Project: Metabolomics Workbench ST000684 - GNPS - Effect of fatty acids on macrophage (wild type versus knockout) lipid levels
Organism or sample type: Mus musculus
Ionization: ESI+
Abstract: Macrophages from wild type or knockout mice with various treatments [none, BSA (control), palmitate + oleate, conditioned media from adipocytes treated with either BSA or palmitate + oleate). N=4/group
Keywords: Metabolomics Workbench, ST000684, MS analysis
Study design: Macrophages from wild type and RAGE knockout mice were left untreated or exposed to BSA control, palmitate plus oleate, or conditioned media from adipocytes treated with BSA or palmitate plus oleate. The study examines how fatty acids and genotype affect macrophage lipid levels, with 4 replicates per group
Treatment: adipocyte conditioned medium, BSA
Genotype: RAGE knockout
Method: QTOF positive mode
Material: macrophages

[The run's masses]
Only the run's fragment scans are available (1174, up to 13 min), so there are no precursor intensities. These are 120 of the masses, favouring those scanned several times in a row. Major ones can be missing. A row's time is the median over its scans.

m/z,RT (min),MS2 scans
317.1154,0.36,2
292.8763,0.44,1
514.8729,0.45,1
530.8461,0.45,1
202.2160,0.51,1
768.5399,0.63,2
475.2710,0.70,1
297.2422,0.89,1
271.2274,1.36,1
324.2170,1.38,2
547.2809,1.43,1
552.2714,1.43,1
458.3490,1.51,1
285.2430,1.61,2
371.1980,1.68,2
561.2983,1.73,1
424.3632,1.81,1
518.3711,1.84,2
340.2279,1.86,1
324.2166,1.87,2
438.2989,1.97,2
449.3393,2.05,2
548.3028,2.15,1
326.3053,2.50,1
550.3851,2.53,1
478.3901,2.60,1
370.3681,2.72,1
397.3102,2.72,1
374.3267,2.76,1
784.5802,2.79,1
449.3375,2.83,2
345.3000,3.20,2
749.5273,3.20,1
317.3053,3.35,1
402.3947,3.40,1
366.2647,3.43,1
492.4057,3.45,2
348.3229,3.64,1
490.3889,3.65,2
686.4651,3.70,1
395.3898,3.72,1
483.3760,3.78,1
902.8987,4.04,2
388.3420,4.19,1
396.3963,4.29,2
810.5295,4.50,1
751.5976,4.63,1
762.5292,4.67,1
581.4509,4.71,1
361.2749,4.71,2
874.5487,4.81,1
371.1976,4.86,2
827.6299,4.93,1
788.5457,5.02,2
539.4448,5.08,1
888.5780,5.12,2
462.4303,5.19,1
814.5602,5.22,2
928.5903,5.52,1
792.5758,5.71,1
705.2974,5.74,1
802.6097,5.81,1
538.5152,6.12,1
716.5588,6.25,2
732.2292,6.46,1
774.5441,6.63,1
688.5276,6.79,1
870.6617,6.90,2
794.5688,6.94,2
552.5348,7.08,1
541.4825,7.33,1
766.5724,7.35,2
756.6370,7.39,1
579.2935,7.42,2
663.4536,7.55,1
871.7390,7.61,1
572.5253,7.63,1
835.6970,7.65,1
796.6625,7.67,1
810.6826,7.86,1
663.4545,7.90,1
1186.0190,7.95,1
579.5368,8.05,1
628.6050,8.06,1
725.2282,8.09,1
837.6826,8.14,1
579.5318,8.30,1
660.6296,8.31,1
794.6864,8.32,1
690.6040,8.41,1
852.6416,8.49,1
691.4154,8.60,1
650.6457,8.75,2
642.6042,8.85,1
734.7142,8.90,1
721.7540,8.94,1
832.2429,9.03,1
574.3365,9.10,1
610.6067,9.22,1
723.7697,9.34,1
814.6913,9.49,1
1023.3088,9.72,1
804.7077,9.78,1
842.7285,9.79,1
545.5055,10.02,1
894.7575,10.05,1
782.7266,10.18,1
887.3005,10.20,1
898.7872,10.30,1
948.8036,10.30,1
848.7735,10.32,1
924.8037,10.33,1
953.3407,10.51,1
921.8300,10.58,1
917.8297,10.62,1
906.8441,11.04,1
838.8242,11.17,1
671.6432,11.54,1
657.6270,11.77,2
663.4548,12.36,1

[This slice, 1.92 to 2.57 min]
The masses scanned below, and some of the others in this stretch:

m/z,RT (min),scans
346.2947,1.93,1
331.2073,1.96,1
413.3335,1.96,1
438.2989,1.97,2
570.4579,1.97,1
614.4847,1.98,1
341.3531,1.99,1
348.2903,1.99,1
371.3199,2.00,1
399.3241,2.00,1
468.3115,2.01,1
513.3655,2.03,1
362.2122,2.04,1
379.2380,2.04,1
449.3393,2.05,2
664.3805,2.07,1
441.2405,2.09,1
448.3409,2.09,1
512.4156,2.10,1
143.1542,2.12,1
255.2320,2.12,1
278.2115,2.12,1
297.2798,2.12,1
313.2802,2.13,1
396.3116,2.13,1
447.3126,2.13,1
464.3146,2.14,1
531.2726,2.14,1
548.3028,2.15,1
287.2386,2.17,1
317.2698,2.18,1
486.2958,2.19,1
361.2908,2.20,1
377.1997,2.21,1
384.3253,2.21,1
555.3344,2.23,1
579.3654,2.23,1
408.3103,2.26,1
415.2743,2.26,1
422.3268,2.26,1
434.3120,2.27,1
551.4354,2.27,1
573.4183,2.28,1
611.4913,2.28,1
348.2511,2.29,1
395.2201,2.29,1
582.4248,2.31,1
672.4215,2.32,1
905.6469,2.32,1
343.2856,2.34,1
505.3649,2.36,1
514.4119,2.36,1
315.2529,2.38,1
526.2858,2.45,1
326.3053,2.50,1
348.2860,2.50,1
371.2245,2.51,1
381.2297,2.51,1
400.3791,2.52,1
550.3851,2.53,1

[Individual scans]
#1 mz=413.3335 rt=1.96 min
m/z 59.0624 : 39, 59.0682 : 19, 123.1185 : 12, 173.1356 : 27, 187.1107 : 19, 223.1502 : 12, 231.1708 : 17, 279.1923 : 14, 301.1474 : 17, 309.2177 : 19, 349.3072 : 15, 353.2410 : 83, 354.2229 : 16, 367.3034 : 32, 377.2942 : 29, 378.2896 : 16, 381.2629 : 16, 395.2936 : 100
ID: No confident match or formula.

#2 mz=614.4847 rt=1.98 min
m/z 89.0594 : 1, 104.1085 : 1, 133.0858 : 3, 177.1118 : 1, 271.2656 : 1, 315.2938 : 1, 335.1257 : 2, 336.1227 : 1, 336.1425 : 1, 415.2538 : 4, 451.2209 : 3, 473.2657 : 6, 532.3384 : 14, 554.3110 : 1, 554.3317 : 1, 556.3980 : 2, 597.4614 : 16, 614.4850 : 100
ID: Composition C31H68NO10+; not identified further. This scan alone may not settle the call.

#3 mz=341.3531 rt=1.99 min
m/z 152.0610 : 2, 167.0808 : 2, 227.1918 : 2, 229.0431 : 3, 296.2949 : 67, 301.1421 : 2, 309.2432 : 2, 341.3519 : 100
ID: Ion formula probably C21H45N2O+. This scan alone may not settle the call.
Peak assignments: 341.3519 = C21H45N2O+ (precursor); 296.2949 = C19H38NO+ (C2H7N lost)
Candidates for C21H44N2O [M+H]+, with the chance of each: N-[3-(dimethylamino)propyl]hexadecanamide, CCCCCCCCCCCCCCCC(=O)NCCCN(C)C 24%; none of these 76%

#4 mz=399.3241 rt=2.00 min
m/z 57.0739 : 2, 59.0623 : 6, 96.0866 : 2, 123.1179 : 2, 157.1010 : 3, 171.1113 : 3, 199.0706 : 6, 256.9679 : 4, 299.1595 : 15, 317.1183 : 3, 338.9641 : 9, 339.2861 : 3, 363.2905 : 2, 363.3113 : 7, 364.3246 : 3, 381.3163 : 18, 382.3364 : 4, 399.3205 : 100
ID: By mass alone: 157.1010 C12H13+.

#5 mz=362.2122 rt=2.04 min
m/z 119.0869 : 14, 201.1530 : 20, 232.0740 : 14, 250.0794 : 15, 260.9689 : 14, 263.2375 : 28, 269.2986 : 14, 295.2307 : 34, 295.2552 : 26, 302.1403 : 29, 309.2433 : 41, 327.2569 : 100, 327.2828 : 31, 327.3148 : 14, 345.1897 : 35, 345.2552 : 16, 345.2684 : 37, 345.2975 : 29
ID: Composition C24H28NO2+; not identified further. This ion alone may not settle the call.

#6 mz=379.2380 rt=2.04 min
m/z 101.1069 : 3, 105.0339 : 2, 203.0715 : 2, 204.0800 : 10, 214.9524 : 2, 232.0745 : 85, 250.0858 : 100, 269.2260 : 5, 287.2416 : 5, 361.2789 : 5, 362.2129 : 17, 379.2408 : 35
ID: Octocrylene, CCCCC(CC)COC(=O)C(C#N)=C(c1ccccc1)c1ccccc1; C24H27NO2, [M+NH4]+. No standard was run. Class: Benzene and substituted derivatives.
Peak assignments: 379.2408 = C24H31N2O2+ (precursor); 362.2129 = C24H28NO2+ (NH3 lost); 269.2260 = C20H29+; 250.0858 = C16H12NO2+ (*OC(=O)C(C#N)=C(c1ccccc1)c1ccccc1); 204.0800 = C15H10N+ (*C(C#N)=C(c1ccccc1)c1ccccc1)
Candidates for C24H27NO2 [M+NH4]+, with the chance of each: Octocrylene, CCCCC(CC)COC(=O)C(C#N)=C(c1ccccc1)c1ccccc1 93%; none of these 7%

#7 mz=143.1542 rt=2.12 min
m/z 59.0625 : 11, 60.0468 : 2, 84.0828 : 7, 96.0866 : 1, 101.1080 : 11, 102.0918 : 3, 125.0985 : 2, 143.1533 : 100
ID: Ion formula probably C8H19N2+. This spectrum alone may not be enough to confirm it.

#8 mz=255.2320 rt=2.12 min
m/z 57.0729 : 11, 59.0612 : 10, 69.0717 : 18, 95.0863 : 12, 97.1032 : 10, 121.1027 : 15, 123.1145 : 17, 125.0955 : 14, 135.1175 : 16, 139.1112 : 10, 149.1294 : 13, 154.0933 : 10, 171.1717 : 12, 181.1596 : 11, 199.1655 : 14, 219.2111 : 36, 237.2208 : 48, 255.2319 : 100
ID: Neutral losses: H2O to 237.2208, 2 H2O to 219.2111. By mass alone: 95.0863 C7H11+.

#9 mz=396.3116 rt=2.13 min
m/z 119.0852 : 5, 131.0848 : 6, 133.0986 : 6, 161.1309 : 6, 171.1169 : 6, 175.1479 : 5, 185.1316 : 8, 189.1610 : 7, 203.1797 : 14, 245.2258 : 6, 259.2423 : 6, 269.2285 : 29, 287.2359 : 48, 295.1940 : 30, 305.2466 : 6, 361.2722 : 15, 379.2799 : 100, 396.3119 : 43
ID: Composition C23H42NO4+; not identified further.

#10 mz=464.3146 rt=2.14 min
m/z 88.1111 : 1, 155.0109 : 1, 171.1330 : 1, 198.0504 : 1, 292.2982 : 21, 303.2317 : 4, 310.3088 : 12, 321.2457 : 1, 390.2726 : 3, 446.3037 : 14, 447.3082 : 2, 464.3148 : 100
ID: Composition C23H47NO6P+; not identified further. Class: Glycerophospholipids. This scan alone may not settle the call.
Peak assignments: 464.3148 = C23H47NO6P+ (precursor); 446.3037 = C23H45NO5P+ (H2O lost); 310.3088 = C20H40NO+; 303.2317 = C20H31O2+

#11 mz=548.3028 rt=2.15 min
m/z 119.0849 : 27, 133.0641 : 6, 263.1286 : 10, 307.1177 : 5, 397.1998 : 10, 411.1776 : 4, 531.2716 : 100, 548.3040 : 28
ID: C33H42NO6+; most likely C33H38O6 as [M+NH4]+. No structure assigned.
Peak assignments: 548.3040 = C33H42NO6+ (precursor); 531.2716 = C33H39O6+ (NH3 lost); 397.1998 = C24H29O5+; 307.1177 = C16H19O6+; 263.1286 = C15H19O4+; 133.0641 = C9H9O+; 119.0849 = C9H11+

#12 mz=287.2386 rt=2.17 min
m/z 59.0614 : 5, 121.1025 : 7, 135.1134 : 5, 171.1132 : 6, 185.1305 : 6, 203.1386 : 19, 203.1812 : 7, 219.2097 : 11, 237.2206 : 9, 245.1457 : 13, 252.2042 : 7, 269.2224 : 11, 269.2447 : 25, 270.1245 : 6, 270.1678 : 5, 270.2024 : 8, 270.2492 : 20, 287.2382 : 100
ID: Composition C20H31O+; not identified further. This scan alone may not settle the call.

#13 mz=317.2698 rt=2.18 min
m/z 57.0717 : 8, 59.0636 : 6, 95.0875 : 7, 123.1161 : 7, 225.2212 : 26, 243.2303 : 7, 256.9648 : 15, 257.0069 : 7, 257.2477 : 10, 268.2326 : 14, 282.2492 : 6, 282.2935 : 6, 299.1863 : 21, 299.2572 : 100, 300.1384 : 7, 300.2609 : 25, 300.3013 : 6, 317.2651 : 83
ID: Ion formula probably C18H37O4+. This ion alone may not settle the call.
Peak assignments: 317.2651 = C18H37O4+ (precursor); 299.2572 = C18H35O3+ (H2O lost); 257.2477 = C16H33O2+ (C2H4O2 lost); 225.2212 = C15H29O+ (C3H8O3 lost); 123.1161 = C9H15+

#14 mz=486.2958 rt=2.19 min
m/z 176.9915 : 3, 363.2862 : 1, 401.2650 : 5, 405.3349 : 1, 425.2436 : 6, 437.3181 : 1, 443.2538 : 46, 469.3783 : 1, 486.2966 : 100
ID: Probably LPE O-18:2, C23H46NO6P, as [M+Na]+.
Peak assignments: 486.2966 = C23H46NNaO6P+ (precursor); 443.2538 = C21H41NaO6P+ (C2H5N lost); 425.2436 = C21H39NaO5P+ (C2H7NO lost); 176.9915 = C3H7NaO5P+

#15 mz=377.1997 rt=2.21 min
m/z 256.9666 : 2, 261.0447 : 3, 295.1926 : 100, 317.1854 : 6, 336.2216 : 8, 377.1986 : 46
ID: Formula candidates: C20H30N2O3P+, score 0.21.

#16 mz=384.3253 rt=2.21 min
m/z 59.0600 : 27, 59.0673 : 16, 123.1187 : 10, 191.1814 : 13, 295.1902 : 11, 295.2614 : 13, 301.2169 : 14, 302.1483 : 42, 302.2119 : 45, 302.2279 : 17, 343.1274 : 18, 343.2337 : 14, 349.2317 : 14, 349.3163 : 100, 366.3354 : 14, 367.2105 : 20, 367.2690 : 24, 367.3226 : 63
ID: By mass alone: 59.0600 C2H7N2+.

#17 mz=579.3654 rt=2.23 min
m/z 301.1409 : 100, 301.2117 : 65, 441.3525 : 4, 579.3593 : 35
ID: Formula candidates: C31H51N2O8+, score 0.35.

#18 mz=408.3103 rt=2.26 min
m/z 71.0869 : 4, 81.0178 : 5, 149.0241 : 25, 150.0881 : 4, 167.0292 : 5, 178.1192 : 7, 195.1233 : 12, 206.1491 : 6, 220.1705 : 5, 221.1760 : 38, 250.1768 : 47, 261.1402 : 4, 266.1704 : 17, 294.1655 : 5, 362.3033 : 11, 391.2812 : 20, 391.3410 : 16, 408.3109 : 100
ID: Composition C24H42NO4+; not identified further. This scan alone may not settle the call.

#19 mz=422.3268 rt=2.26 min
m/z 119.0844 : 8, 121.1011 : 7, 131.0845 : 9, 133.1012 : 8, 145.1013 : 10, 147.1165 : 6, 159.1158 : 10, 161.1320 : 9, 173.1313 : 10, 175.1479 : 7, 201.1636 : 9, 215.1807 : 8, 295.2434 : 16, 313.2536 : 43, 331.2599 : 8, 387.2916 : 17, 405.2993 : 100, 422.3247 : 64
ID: Composition C25H44NO4+; not identified further. Class: Glycerolipids.
Peak assignments: 422.3247 = C25H44NO4+ (precursor); 405.2993 = C25H41O4+ (NH3 lost); 313.2536 = C22H33O+; 295.2434 = C22H31+; 201.1636 = C15H21+; 175.1479 = C13H19+; 161.1320 = C12H17+; 159.1158 = C12H15+; 147.1165 = C11H15+; 145.1013 = C11H13+; 133.1012 = C10H13+; 131.0845 = C10H11+; 121.1011 = C9H13+

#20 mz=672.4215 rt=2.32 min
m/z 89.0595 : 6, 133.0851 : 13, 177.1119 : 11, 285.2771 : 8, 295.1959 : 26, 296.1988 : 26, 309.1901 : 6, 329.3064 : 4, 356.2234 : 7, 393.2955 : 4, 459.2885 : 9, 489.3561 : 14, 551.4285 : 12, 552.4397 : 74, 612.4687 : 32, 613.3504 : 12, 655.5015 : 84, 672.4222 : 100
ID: Ion formula probably C33H64NNaO9P+. Class: Glycerophospholipids.
Peak assignments: 672.4222 = C33H64NNaO9P+ (precursor); 613.3504 = C30H55NaO9P+ (C3H9N lost); 552.4397 = C29H63NO6P+; 551.4285 = C31H60NaO6+; 459.2885 = C24H44O6P+; 393.2955 = C22H42NaO4+; 329.3064 = C20H41O3+

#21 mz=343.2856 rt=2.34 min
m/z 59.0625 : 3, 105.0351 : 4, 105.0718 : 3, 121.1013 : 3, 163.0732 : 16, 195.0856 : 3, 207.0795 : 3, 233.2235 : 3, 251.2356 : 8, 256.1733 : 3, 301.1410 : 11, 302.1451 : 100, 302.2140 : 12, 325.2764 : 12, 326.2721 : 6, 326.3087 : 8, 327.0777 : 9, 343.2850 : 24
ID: Ion formula probably C20H39O4+. Some main peaks are unassigned, so the spectrum may be mixed.

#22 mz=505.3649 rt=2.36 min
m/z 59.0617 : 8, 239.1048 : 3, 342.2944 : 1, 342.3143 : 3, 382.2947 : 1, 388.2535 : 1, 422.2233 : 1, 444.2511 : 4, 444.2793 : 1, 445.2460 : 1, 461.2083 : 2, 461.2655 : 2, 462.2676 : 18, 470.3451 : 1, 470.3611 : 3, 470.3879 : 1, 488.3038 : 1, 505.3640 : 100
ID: Ion formula probably C29H49N2O5+. This ion alone may not settle the call.

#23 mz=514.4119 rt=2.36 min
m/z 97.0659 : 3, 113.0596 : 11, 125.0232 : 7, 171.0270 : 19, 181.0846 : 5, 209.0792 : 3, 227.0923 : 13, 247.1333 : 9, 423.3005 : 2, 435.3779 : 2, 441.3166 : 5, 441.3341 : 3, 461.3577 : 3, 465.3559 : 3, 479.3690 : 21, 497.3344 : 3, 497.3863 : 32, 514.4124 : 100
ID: Neutral losses: NH3 to 497.3863.

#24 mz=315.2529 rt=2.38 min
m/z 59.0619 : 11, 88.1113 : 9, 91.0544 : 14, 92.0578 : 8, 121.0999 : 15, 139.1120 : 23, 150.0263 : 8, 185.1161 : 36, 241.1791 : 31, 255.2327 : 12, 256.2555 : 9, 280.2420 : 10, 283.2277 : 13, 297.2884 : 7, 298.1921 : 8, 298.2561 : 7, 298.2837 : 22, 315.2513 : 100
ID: Composition C18H35O4+; not identified further.

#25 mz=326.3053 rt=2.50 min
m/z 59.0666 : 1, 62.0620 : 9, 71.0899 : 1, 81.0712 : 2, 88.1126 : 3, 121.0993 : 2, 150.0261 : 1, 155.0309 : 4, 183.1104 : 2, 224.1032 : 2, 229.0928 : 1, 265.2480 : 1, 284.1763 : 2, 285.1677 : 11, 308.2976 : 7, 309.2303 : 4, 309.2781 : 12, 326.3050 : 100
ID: Tentatively the lipid NAE 18:1 (C20H39NO2, [M+H]+).

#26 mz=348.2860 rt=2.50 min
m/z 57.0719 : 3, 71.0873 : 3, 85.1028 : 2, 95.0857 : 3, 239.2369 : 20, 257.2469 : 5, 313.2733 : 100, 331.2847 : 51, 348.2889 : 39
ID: Appears at about the same time as scan 25, and the two masses fit one molecule, C20H39NO2, as [M+H]+ there and [M+Na]+ here. Tentatively the lipid NAE 18:1 (C20H39NO2, [M+Na]+). This ion alone may not settle the call.
Peak assignments: 348.2889 = C20H39NNaO2+ (precursor); 257.2469 = C16H33O2+ (C4H6NNa lost); 239.2369 = C16H31O+

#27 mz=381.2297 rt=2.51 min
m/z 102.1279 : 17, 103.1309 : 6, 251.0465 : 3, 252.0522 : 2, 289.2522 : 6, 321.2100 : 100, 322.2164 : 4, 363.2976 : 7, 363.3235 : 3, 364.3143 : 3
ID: Formula candidates: C22H29N4O2+, score 0.15. By mass alone: 102.1279 C6H16N+.

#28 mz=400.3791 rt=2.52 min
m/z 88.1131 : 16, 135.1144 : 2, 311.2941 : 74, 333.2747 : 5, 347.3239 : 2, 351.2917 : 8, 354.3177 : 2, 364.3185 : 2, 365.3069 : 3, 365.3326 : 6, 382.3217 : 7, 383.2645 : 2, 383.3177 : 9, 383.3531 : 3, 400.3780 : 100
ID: Ion formula probably C24H50NO3+.
Peak assignments: 400.3780 = C24H50NO3+ (precursor); 383.3531 = C24H47O3+ (NH3 lost); 311.2941 = C20H39O2+ (C4H11NO lost)

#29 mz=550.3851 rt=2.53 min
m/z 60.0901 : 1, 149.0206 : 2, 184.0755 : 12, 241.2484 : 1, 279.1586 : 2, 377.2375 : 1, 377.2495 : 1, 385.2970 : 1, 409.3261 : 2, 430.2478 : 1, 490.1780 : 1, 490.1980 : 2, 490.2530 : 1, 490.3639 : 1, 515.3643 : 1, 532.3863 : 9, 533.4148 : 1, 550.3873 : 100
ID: Composition C28H57NO7P+; not identified further. This scan alone may not settle the call.

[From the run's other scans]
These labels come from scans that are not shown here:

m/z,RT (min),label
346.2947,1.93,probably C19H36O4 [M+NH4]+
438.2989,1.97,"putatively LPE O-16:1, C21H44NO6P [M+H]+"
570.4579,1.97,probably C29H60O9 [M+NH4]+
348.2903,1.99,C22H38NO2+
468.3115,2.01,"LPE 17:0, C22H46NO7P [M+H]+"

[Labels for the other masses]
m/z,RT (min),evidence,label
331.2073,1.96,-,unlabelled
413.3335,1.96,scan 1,unlabelled
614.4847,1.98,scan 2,probably C31H68NO10+
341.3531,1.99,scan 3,tentatively C21H45N2O+
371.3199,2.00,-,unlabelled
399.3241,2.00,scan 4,unlabelled
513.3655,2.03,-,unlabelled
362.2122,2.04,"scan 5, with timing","probably [M+H]+ of the molecule that gives 379.2380 (Octocrylene), usually a lab contaminant"
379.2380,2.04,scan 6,"Octocrylene, C24H27NO2 [M+NH4]+, usually a lab contaminant"
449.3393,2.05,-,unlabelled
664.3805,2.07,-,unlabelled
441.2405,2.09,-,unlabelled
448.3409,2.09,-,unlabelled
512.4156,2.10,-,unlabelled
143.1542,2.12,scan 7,tentatively C8H19N2+
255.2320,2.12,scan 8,unlabelled
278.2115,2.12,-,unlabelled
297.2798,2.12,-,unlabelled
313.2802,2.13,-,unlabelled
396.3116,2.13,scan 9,probably C23H42NO4+
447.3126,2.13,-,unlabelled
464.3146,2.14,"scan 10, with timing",probably [M+H]+ of the molecule that gives 486.2958 (likely LPE O-18:2)
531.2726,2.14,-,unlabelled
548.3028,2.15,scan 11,probably C33H38O6 [M+NH4]+
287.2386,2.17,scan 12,probably C20H31O+
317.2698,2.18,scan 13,tentatively C18H37O4+
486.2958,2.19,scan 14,"likely LPE O-18:2, C23H46NO6P [M+Na]+"
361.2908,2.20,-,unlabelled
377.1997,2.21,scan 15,unlabelled
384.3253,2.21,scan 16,unlabelled
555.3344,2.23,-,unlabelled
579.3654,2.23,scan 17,unlabelled
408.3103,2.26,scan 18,probably C24H42NO4+
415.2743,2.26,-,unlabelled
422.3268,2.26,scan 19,C25H44NO4+
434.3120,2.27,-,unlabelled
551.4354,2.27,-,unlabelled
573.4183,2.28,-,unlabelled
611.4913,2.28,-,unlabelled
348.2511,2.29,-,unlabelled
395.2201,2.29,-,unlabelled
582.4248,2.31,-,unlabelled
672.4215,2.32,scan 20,tentatively C33H64NNaO9P+
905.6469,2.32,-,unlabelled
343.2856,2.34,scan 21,tentatively C20H39O4+ (the spectrum may be mixed)
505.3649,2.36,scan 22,tentatively C29H49N2O5+
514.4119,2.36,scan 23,unlabelled
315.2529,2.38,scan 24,probably C18H35O4+
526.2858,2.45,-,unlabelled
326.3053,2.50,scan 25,"tentatively NAE 18:1, C20H39NO2 [M+H]+"
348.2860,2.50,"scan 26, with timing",probably [M+Na]+ of the molecule that gives 326.3053 (tentatively NAE 18:1)
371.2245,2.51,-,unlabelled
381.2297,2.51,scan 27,unlabelled
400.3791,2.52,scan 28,tentatively C24H50NO3+
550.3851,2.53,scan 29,probably C28H57NO7P+

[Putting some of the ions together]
- At 2.04 min, 2 masses probably come from one molecule, Octocrylene (C24H27NO2), usually a lab contaminant: 379.2380 [M+NH4]+ and 362.2122 [M+H]+.
- At 2.19 min, 2 masses probably come from one molecule, likely LPE O-18:2 (C23H46NO6P): 486.2958 [M+Na]+ and 464.3146 [M+H]+.
- At 2.50 min, 2 masses probably come from one molecule, tentatively NAE 18:1 (C20H39NO2): 326.3053 [M+H]+ and 348.2860 [M+Na]+.